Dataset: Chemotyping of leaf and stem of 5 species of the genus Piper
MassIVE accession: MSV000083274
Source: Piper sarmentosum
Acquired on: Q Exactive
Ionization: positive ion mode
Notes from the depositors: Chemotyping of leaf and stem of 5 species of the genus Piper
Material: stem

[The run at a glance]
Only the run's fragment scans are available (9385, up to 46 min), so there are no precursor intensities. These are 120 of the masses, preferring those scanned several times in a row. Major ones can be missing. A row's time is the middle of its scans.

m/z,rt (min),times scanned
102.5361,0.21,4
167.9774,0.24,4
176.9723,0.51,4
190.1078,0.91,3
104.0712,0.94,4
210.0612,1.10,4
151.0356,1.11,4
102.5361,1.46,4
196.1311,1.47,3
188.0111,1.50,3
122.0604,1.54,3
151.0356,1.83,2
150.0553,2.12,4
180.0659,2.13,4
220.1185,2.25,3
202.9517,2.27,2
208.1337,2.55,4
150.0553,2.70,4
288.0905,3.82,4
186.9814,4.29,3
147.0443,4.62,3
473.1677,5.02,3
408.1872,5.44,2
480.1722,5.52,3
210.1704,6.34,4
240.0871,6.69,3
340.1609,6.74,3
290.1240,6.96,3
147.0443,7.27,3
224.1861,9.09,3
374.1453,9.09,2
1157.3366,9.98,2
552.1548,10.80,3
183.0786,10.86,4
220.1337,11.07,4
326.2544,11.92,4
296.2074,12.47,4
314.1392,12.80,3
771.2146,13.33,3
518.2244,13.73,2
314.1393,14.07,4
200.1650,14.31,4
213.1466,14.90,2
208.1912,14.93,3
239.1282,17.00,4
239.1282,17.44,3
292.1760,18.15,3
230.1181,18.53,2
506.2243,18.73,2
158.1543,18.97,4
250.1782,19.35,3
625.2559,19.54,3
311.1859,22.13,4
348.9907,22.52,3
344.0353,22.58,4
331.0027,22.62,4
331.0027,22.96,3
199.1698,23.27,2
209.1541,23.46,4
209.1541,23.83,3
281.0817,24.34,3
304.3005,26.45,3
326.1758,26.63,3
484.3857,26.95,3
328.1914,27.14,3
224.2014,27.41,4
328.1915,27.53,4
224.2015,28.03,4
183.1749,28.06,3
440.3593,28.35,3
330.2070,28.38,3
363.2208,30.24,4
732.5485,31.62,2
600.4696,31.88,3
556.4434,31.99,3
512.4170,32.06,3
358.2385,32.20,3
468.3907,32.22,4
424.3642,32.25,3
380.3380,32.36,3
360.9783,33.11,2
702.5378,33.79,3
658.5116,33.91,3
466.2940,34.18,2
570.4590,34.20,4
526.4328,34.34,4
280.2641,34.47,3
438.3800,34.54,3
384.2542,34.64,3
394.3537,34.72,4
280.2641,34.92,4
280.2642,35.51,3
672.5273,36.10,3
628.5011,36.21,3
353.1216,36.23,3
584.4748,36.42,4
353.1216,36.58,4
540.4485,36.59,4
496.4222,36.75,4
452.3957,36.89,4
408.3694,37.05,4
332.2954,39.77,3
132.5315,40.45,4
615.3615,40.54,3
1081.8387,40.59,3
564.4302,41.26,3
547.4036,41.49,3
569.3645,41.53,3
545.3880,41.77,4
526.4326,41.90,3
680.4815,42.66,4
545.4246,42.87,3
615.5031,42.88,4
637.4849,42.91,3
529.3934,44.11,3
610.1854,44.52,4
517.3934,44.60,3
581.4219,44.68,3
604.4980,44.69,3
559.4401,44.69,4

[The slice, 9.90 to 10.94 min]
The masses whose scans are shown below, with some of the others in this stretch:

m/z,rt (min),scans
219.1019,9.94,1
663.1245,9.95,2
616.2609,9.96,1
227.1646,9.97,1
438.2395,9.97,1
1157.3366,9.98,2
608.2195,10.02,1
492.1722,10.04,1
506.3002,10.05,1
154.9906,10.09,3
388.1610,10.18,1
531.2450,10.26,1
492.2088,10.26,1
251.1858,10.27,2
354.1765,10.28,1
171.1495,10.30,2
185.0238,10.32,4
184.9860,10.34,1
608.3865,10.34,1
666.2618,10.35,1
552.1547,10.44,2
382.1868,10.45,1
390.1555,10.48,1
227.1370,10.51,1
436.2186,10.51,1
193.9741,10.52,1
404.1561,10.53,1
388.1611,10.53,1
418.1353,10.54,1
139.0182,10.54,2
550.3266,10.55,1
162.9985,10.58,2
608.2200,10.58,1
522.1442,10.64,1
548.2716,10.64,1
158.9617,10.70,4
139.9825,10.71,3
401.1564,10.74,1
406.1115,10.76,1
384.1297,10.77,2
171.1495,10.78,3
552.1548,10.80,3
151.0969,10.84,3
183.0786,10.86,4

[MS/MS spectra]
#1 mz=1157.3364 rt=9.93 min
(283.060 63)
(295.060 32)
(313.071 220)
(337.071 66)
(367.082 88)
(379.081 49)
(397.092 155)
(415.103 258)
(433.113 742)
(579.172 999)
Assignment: Composition C54H61O28+; not identified further. Likely class: Flavonoids.
Assigned peaks: 283.060: C16H11O5+; 313.071: C17H13O6+; 337.071: C19H13O6+; 367.082: C20H15O7+; 379.081: C21H15O7+; 397.092: C21H17O8+; 415.103: C21H19O9+; 433.113: C21H21O10+

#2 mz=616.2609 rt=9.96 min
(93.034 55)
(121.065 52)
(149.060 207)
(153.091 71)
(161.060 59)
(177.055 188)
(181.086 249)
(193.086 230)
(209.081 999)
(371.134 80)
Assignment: Tentatively COc1cc(C=CCO)cc(OC)c1OC(CO)C(O)c1cc(OC)c(OC2OC(CO)C(O)C(O)C2O)c(OC)c1 or a related isomer (C28H38O14, [M+NH4]+). Likely class: Lignan glycosides.
Ranked candidates for C28H38O14 [M+NH4]+: COc1cc(C=CCO)cc(OC)c1OC(CO)C(O)c1cc(OC)c(OC2OC(CO)C(O)C(O)C2O)c(OC)c1 (0.11); COc1cc(C(O)C(COC2OC(CO)C(O)C(O)C2O)Oc2c(OC)cc(C=CCO)cc2OC)cc(OC)c1O (0.09); COc1cc(C(O)C(CO)Oc2c(OC)cc(C=CCOC3OC(CO)C(O)C(O)C3O)cc2OC)cc(OC)c1O (0.04); COc1cc(C(O)C(COC2C(O)OC(CO)C(O)C2O)Oc2c(OC)cc(C=CCO)cc2OC)cc(OC)c1O (0.03); other (0.73)
Assigned peaks: 93.034: C6H5O+; 121.065: C8H9O+; 149.060: C9H9O2+; 153.091: C9H13O2+; 161.060: C10H9O2+; 177.055: C10H9O3+; 181.086: C10H13O3+; 193.086: C11H13O3+; 209.081: C11H13O4+; 371.134: C17H23O9+

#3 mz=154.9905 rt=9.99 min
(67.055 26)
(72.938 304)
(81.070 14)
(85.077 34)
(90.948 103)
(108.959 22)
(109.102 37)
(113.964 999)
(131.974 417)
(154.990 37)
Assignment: Likely inorganic or metal-containing ion.

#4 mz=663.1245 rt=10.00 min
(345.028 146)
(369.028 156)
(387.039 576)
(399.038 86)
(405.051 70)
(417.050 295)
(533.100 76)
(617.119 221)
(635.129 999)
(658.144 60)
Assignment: Mass differences fit CO to 635.129, CH2O2 to 617.119.

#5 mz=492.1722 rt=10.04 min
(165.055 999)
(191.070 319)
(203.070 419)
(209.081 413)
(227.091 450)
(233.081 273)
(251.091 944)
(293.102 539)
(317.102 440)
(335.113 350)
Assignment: C20H30NO13+; most likely C20H26O13 as [M+NH4]+. No structure assigned.
Assigned peaks: 165.055: C9H9O3+; 191.070: C11H11O3+; 203.070: C12H11O3+; 209.081: C11H13O4+; 227.091: C11H15O5+; 233.081: C13H13O4+; 251.091: C13H15O5+; 293.102: C15H17O6+; 317.102: C17H17O6+; 335.113: C17H19O7+

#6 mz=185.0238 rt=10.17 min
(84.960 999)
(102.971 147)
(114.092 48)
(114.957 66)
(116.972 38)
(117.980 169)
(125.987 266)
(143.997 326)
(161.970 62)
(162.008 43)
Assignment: Likely inorganic or metal-containing ion.

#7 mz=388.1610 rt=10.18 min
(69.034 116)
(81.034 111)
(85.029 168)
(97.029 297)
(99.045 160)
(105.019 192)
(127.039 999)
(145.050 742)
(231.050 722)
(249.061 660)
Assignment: C17H26NO9+; most likely C17H22O9 as [M+NH4]+. No structure assigned. Likely class: Organooxygen compounds.
Ranked candidates for C17H22O9 [M+NH4]+: O=C(O)CC(=O)OCC1OC(OCCc2ccccc2)C(O)C(O)C1O (in silico) (0.19); other (0.81)
Assigned peaks: 69.034: C4H5O+; 81.034: C5H5O+; 85.029: C4H5O2+; 97.029: C5H5O2+; 99.045: C5H7O2+; 105.019: C3H5O4+; 127.039: C6H7O3+; 145.050: C6H9O4+; 231.050: C9H11O7+; 249.061: C9H13O8+

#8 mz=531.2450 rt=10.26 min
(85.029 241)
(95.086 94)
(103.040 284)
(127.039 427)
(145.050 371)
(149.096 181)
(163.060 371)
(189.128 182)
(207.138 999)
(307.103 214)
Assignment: C25H39O12+; most likely C25H38O12 as [M+H]+. No structure assigned.
Assigned peaks: 85.029: C4H5O2+; 95.086: C7H11+; 103.040: C4H7O3+; 127.039: C6H7O3+; 145.050: C6H9O4+; 149.096: C10H13O+; 163.060: C6H11O5+; 189.128: C13H17O+; 207.138: C13H19O2+; 307.103: C12H19O9+

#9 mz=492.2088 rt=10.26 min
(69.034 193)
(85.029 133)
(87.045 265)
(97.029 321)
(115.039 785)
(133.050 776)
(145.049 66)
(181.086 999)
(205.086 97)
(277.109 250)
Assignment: Tentatively C=CCc1cc(OC)c(O)c(OC2OC(COC3OCC(O)(CO)C3O)C(O)C(O)C2O)c1 or a related isomer (C21H30O12, [M+NH4]+). Likely class: Organooxygen compounds.
Assigned peaks: 69.034: C4H5O+; 85.029: C4H5O2+; 87.045: C4H7O2+; 97.029: C5H5O2+; 115.039: C5H7O3+; 133.050: C5H9O4+; 145.049: C6H9O4+; 181.086: C10H13O3+; 205.086: C12H13O3+

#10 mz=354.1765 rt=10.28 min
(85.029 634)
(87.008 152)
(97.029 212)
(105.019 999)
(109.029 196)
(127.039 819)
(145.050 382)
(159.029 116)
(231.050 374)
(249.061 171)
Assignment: C14H28NO9+; most likely C14H24O9 as [M+NH4]+. No structure assigned. Likely class: Fatty Acyls.
Ranked candidates for C14H24O9 [M+NH4]+: CC(C)CCOC1OC(COC(=O)CC(=O)O)C(O)C(O)C1O (in silico) (0.07); CCCCCOC1OC(COC(=O)CC(=O)O)C(O)C(O)C1O (in silico) (0.05); other (0.88)
Assigned peaks: 85.029: C4H5O2+; 87.008: C3H3O3+; 97.029: C5H5O2+; 105.019: C3H5O4+; 109.029: C6H5O2+; 127.039: C6H7O3+; 145.050: C6H9O4+; 159.029: C6H7O5+

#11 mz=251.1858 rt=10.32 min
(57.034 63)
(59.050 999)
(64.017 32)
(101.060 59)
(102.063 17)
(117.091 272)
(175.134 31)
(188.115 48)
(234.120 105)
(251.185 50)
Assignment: Tentatively Tetrapropylene glycol, CC(O)COC(C)COC(C)COC(C)CO or a related isomer (C12H26O5, [M+H]+). Likely class: Organooxygen compounds.
Ranked candidates for C12H26O5 [M+H]+: Tetrapropylene glycol, CC(O)COC(C)COC(C)COC(C)CO (0.33); CC(O)COCC(C)OC(C)COCC(C)O (0.07); 1-[2-[2-(2-hydroxypropoxy)propoxy]propoxy]propan-2-ol, CC(O)COCC(C)OCC(C)OCC(C)O (0.06); 3-[3-[3-(3-hydroxypropoxy)propoxy]propoxy]propan-1-ol, OCCCOCCCOCCCOCCCO (0.04); other (0.50)
Assigned peaks: 57.034: C3H5O+; 59.050: C3H7O+; 101.060: C5H9O2+; 117.091: C6H13O2+; 251.185: C12H27O5+ precursor

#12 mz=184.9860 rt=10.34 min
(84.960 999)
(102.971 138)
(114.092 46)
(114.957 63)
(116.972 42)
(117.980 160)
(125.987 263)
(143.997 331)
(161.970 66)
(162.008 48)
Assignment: Likely inorganic or metal-containing ion.

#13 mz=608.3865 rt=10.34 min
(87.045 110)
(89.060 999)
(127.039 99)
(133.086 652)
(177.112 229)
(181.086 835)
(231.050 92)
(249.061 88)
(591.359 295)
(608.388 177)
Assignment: [M+NH4]+ of C26H54O14, probably HO-PEG13-OH, OCCOCCOCCOCCOCCOCCOCCOCCOCCOCCOCCOCCOCCO. Likely class: Organooxygen compounds.
Ranked candidates for C26H54O14 [M+NH4]+: HO-PEG13-OH, OCCOCCOCCOCCOCCOCCOCCOCCOCCOCCOCCOCCOCCO (0.70); other (0.30)
Assigned peaks: 87.045: C4H7O2+; 89.060: C4H9O2+ (*CCOCCO); 127.039: C6H7O3+; 133.086: C6H13O3+ (*CCOCCOCCO); 177.112: C8H17O4+ (*CCOCCOCCOCCO); 181.086: C10H13O3+; 231.050: C9H11O7+; 249.061: C9H13O8+; 591.359: C26H55O14+ loss of NH3; 608.388: C26H58NO14+ precursor

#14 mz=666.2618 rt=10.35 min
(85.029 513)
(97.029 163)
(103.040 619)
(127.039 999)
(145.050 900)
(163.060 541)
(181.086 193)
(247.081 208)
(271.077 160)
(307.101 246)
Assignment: Composition C28H44NO17+; not identified further. Likely class: Saccharolipids.
Assigned peaks: 85.029: C4H5O2+; 97.029: C5H5O2+; 103.040: C4H7O3+; 127.039: C6H7O3+; 145.050: C6H9O4+; 163.060: C6H11O5+; 181.086: C10H13O3+; 307.101: C22H13NO+•

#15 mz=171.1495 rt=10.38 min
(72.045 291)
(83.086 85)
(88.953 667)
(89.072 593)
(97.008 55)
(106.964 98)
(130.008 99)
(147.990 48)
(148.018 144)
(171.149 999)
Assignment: Composition C9H19N2O+; not identified further.

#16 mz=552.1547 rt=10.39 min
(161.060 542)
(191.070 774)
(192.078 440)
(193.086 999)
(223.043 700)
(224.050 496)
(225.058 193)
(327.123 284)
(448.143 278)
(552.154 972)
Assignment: Candidate ion formulas, none certain: C25H30NO11S+, score 0.36.

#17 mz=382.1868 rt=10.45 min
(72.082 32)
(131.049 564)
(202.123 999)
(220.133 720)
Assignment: C19H28NO7+; most likely C19H27NO7 as [M+H]+. No structure assigned. Likely class: Fatty Acyls.
Assigned peaks: 131.049: C9H7O+; 202.123: C13H16NO+; 220.133: C13H18NO2+

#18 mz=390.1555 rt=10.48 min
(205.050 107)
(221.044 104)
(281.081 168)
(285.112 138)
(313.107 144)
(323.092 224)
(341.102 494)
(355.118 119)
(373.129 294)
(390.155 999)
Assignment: C20H24NO7+; most likely C20H20O7 as [M+NH4]+. No structure assigned.
Assigned peaks: 205.050: C11H9O4+; 281.081: C17H13O4+; 285.112: C17H17O4+; 313.107: C18H17O5+ loss of C2H7NO2; 323.092: C19H15O5+; 341.102: C19H17O6+; 355.118: C20H19O6+ loss of H2O + NH3; 373.129: C20H21O7+ loss of NH3; 390.155: C20H24NO7+ precursor

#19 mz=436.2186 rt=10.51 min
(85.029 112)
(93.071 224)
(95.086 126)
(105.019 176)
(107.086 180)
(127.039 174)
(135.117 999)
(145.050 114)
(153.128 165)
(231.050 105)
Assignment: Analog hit: 2-[(2E)-4-hydroxy-3,7-dimethylocta-2,6-dienoxy]-6-(hydroxymethyl)oxane-3,4,5-triol | CC(C)=CCC(O)C(C)=CCOC1OC(CO)C(O)C(O)C1O | [M+NH4]+ | delta +86.0004 | +C3H2O3. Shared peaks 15, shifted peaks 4. Likely C19H30O10, observed as [M+NH4]+. The formula is firmer than the structure.
Assigned peaks: 85.029: C4H5O2+; 93.071: C7H9+; 95.086: C7H11+; 107.086: C8H11+; 127.039: C6H7O3+; 135.117: C10H15+; 145.050: C6H9O4+; 153.128: C10H17O+; 231.050: C9H11O7+

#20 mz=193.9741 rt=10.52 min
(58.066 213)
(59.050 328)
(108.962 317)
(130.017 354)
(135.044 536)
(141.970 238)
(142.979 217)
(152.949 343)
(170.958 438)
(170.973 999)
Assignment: No confident match or formula.

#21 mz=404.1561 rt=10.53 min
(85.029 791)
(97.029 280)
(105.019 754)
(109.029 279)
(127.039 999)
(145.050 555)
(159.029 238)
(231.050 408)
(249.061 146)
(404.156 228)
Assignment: C17H26NO10+; most likely C17H22O10 as [M+NH4]+. No structure assigned.
Ranked candidates for C17H22O10 [M+NH4]+: O=C(O)CC(=O)OCC1OC(OCCc2ccc(O)cc2)C(O)C(O)C1O (0.15); O=C(O)CC(=O)OCC1OC(Oc2ccc(CCO)cc2)C(O)C(O)C1O (in silico) (0.05); other (0.80)
Assigned peaks: 85.029: C4H5O2+; 97.029: C5H5O2+; 105.019: C3H5O4+; 109.029: C6H5O2+; 127.039: C6H7O3+; 145.050: C6H9O4+; 159.029: C6H7O5+; 231.050: C9H11O7+; 249.061: C9H13O8+; 404.156: C17H26NO10+ precursor

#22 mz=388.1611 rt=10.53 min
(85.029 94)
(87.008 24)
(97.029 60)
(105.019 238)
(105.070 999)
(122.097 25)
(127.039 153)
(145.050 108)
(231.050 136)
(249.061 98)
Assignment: C17H26NO9+; most likely C17H22O9 as [M+NH4]+. No structure assigned.
Ranked candidates for C17H22O9 [M+NH4]+: CC(OC1OC(COC(=O)CC(=O)O)C(O)C(O)C1O)c1ccccc1 (in silico) (0.19); O=C(O)CC(=O)OCC1OC(OCCc2ccccc2)C(O)C(O)C1O (in silico) (0.03); other (0.78)
Assigned peaks: 85.029: C4H5O2+; 97.029: C5H5O2+; 105.019: C3H5O4+; 105.070: C8H9+; 127.039: C6H7O3+; 145.050: C6H9O4+; 231.050: C9H11O7+; 249.061: C9H13O8+

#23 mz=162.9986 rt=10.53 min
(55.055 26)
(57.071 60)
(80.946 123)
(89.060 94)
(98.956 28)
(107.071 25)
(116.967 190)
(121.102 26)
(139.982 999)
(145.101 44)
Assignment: Likely inorganic or metal-containing ion.

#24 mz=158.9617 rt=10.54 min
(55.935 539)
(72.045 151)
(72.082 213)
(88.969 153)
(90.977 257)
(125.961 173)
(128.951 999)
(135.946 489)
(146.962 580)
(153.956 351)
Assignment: Likely salt cluster ion.

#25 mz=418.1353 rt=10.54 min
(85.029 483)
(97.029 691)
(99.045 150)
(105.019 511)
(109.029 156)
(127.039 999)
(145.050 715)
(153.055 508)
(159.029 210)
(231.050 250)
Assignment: C17H24NO11+; most likely C17H20O11 as [M+NH4]+. No structure assigned. Likely class: Organooxygen compounds.
Ranked candidates for C17H20O11 [M+NH4]+: COC(=O)c1ccccc1OC1OC(COC(=O)CC(=O)O)C(O)C(O)C1O (in silico) (0.11); other (0.89)
Assigned peaks: 85.029: C4H5O2+; 97.029: C5H5O2+; 99.045: C5H7O2+; 105.019: C3H5O4+; 109.029: C6H5O2+; 127.039: C6H7O3+; 145.050: C6H9O4+; 153.055: C8H9O3+; 159.029: C6H7O5+; 231.050: C9H11O7+

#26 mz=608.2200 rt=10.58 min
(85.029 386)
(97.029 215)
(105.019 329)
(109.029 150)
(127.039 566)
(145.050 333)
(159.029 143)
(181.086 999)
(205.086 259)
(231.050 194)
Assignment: C25H38NO16+; most likely C25H34O16 as [M+NH4]+. No structure assigned. Likely class: Organooxygen compounds.
Assigned peaks: 85.029: C4H5O2+; 97.029: C5H5O2+; 105.019: C3H5O4+; 109.029: C6H5O2+; 127.039: C6H7O3+; 145.050: C6H9O4+; 159.029: C6H7O5+; 181.086: C10H13O3+; 205.086: C12H13O3+; 231.050: C9H11O7+

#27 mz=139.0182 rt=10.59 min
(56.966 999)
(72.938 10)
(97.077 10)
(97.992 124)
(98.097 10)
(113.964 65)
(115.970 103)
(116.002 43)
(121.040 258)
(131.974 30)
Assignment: Likely calcium adduct ion: CaC4H7N2O+.

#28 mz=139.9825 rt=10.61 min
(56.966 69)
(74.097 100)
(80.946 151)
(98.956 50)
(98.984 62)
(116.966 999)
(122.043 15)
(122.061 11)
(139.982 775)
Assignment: Likely inorganic or metal-containing ion.

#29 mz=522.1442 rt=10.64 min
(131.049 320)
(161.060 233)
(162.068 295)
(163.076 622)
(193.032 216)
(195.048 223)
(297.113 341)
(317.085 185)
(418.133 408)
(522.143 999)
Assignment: Candidate ion formulas, none certain: C24H28NO10S+, score 0.86. Assuming C24H28NO10S+: assigned product ions: 418.133 C21H24NO6S+, 317.085 C17H17O4S+, 297.113 C18H17O4+, 195.048 C10H11O2S+, 193.032 C10H9O2S+, 163.076 C10H11O2+, 161.060 C10H9O2+, 131.049 C9H7O+.

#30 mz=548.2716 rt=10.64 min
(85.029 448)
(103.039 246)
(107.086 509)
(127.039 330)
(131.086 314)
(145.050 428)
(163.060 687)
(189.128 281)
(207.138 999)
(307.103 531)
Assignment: C25H42NO12+; most likely C25H38O12 as [M+NH4]+. No structure assigned.
Ranked candidates for C25H38O12 [M+NH4]+: CC1=CC(=O)CC(C)(C)C1(O)C=CC(C)OC1OC(COC(=O)CC(C)(O)CC(=O)O)C(O)C(O)C1O (0.15); CC(=O)C=C=C1C(C)(C)CC(O)CC1(C)OC1OC(COC(=O)CC(C)(O)CC(=O)O)C(O)C(O)C1O (in silico) (0.06); other (0.79)
Assigned peaks: 85.029: C4H5O2+; 103.039: C4H7O3+; 107.086: C8H11+; 127.039: C6H7O3+; 131.086: C10H11+; 145.050: C6H9O4+; 163.060: C6H11O5+; 189.128: C13H17O+; 207.138: C13H19O2+; 307.103: C12H19O9+

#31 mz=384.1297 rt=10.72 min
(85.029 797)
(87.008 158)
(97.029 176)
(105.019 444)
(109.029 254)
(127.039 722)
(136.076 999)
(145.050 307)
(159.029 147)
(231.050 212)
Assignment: Composition C17H22NO9+; not identified further.
Assigned peaks: 85.029: C4H5O2+; 87.008: C3H3O3+; 97.029: C5H5O2+; 105.019: C3H5O4+; 109.029: C6H5O2+; 127.039: C6H7O3+; 136.076: C8H10NO+; 145.050: C6H9O4+; 159.029: C6H7O5+; 231.050: C9H11O7+

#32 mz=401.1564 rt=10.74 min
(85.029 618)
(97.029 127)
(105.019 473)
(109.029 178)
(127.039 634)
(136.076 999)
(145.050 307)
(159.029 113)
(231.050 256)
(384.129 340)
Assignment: C17H25N2O9+; most likely C17H21NO9 as [M+NH4]+. No structure assigned.
Assigned peaks: 85.029: C4H5O2+; 97.029: C5H5O2+; 105.019: C3H5O4+; 109.029: C6H5O2+; 127.039: C6H7O3+; 136.076: C8H10NO+; 145.050: C6H9O4+; 159.029: C6H7O5+; 231.050: C9H11O7+; 384.129: C17H22NO9+ loss of NH3

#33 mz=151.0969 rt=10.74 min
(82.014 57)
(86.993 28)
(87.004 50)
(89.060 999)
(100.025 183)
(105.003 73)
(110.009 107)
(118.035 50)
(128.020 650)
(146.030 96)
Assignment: [M+H]+ of C6H14O4, probably Triethylene glycol, OCCOCCOCCO. Likely class: Organooxygen compounds.
Ranked candidates for C6H14O4 [M+H]+: Triethylene glycol, OCCOCCOCCO (0.80); other (0.20)
Assigned peaks: 89.060: C4H9O2+ (*CCOCCO)

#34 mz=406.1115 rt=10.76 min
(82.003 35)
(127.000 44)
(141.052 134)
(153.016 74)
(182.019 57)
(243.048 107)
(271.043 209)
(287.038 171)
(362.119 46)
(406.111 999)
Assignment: Elutes with scan 32, and together they fit one molecule, C17H21NO9, as [M+NH4]+ there and [M+Na]+ here. The ion is then C17H21NNaO9+.
Assigned peaks: 127.000: C3H4NaO4+; 141.052: C5H10NaO3+; 153.016: C5H6NaO4+; 243.048: C8H12NaO7+; 271.043: C9H12NaO8+; 287.038: C9H12NaO9+; 406.111: C17H21NNaO9+ precursor

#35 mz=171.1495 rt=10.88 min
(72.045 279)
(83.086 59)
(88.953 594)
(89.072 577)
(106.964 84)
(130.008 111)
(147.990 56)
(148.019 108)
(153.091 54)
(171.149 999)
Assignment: Composition C9H19N2O+; not identified further.

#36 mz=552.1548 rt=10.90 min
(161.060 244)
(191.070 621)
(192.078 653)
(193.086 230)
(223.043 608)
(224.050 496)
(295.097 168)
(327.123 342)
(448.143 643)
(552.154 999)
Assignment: Candidate ion formulas, none certain: C25H30NO11S+, score 0.35.

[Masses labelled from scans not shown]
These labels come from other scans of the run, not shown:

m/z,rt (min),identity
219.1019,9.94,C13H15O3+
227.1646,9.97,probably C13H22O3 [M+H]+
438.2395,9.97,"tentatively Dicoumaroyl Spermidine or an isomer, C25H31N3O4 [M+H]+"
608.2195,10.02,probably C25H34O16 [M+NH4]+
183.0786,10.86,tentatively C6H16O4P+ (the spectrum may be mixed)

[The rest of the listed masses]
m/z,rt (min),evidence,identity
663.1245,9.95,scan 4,unlabelled
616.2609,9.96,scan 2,"tentatively COc1cc(C=CCO)cc(OC)c1OC(CO)C(O)c1cc(OC)c(OC2OC(CO)C(O)C(O)C2O)c(OC)c1 or an isomer, C28H38O14 [M+NH4]+"
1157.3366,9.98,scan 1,C54H61O28+
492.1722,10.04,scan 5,probably C20H26O13 [M+NH4]+
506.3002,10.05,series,"likely an ethoxylated polymer, one of a series 44.026 Da apart in neutral mass"
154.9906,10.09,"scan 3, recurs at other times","probably an inorganic or metal-containing ion (perhaps background, or a peak's tail)"
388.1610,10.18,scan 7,probably C17H22O9 [M+NH4]+
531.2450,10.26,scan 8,probably C25H38O12 [M+H]+
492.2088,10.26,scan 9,"tentatively C=CCc1cc(OC)c(O)c(OC2OC(COC3OCC(O)(CO)C3O)C(O)C(O)C2O)c1 or an isomer, C21H30O12 [M+NH4]+"
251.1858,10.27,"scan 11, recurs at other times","tentatively Tetrapropylene glycol or an isomer, C12H26O5 [M+H]+, usually a lab contaminant (perhaps background, or a peak's tail)"
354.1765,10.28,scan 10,probably C14H24O9 [M+NH4]+
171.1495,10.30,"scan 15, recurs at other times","probably C9H19N2O+ (perhaps background, or a peak's tail)"
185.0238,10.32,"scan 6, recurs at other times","probably an inorganic or metal-containing ion (perhaps background, or a peak's tail)"
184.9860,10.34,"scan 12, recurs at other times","probably an inorganic or metal-containing ion (perhaps background, or a peak's tail)"
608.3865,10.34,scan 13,"likely HO-PEG13-OH, C26H54O14 [M+NH4]+, usually a lab contaminant"
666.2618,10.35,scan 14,C28H44NO17+
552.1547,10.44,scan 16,unlabelled
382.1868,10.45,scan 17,probably C19H27NO7 [M+H]+
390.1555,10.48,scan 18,probably C20H20O7 [M+NH4]+
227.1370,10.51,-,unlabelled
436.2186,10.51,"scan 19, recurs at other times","probably C19H30O10 [M+NH4]+ (perhaps background, or a peak's tail)"
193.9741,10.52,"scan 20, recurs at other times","unlabelled (perhaps background, or a peak's tail)"
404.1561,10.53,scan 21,probably C17H22O10 [M+NH4]+
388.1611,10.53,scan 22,probably C17H22O9 [M+NH4]+
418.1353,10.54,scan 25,probably C17H20O11 [M+NH4]+
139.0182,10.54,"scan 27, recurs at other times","probably a calcium adduct ion (perhaps background, or a peak's tail)"
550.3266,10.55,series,"likely an ethoxylated polymer, one of a series 44.026 Da apart in neutral mass"
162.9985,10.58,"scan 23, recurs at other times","probably an inorganic or metal-containing ion (perhaps background, or a peak's tail)"
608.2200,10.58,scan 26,probably C25H34O16 [M+NH4]+
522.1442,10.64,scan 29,unlabelled
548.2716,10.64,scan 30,probably C25H38O12 [M+NH4]+
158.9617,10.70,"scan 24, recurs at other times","probably a salt cluster ion (perhaps background, or a peak's tail)"
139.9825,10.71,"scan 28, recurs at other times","probably an inorganic or metal-containing ion (perhaps background, or a peak's tail)"
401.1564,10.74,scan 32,probably C17H21NO9 [M+NH4]+
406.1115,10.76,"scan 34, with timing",probably [M+Na]+ of the molecule that gives 401.1564 (C17H21NO9)
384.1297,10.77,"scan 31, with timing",probably [M+H]+ of the molecule that gives 401.1564 (C17H21NO9)
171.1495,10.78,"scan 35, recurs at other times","probably C9H19N2O+ (perhaps background, or a peak's tail)"
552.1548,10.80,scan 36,unlabelled
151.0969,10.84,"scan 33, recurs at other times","likely Triethylene glycol, C6H14O4 [M+H]+, usually a lab contaminant (perhaps background, or a peak's tail)"

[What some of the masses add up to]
- At 10.74 min, 3 masses probably come from one molecule, C17H21NO9: 401.1564 [M+NH4]+, 384.1297 [M+H]+ and 406.1115 [M+Na]+.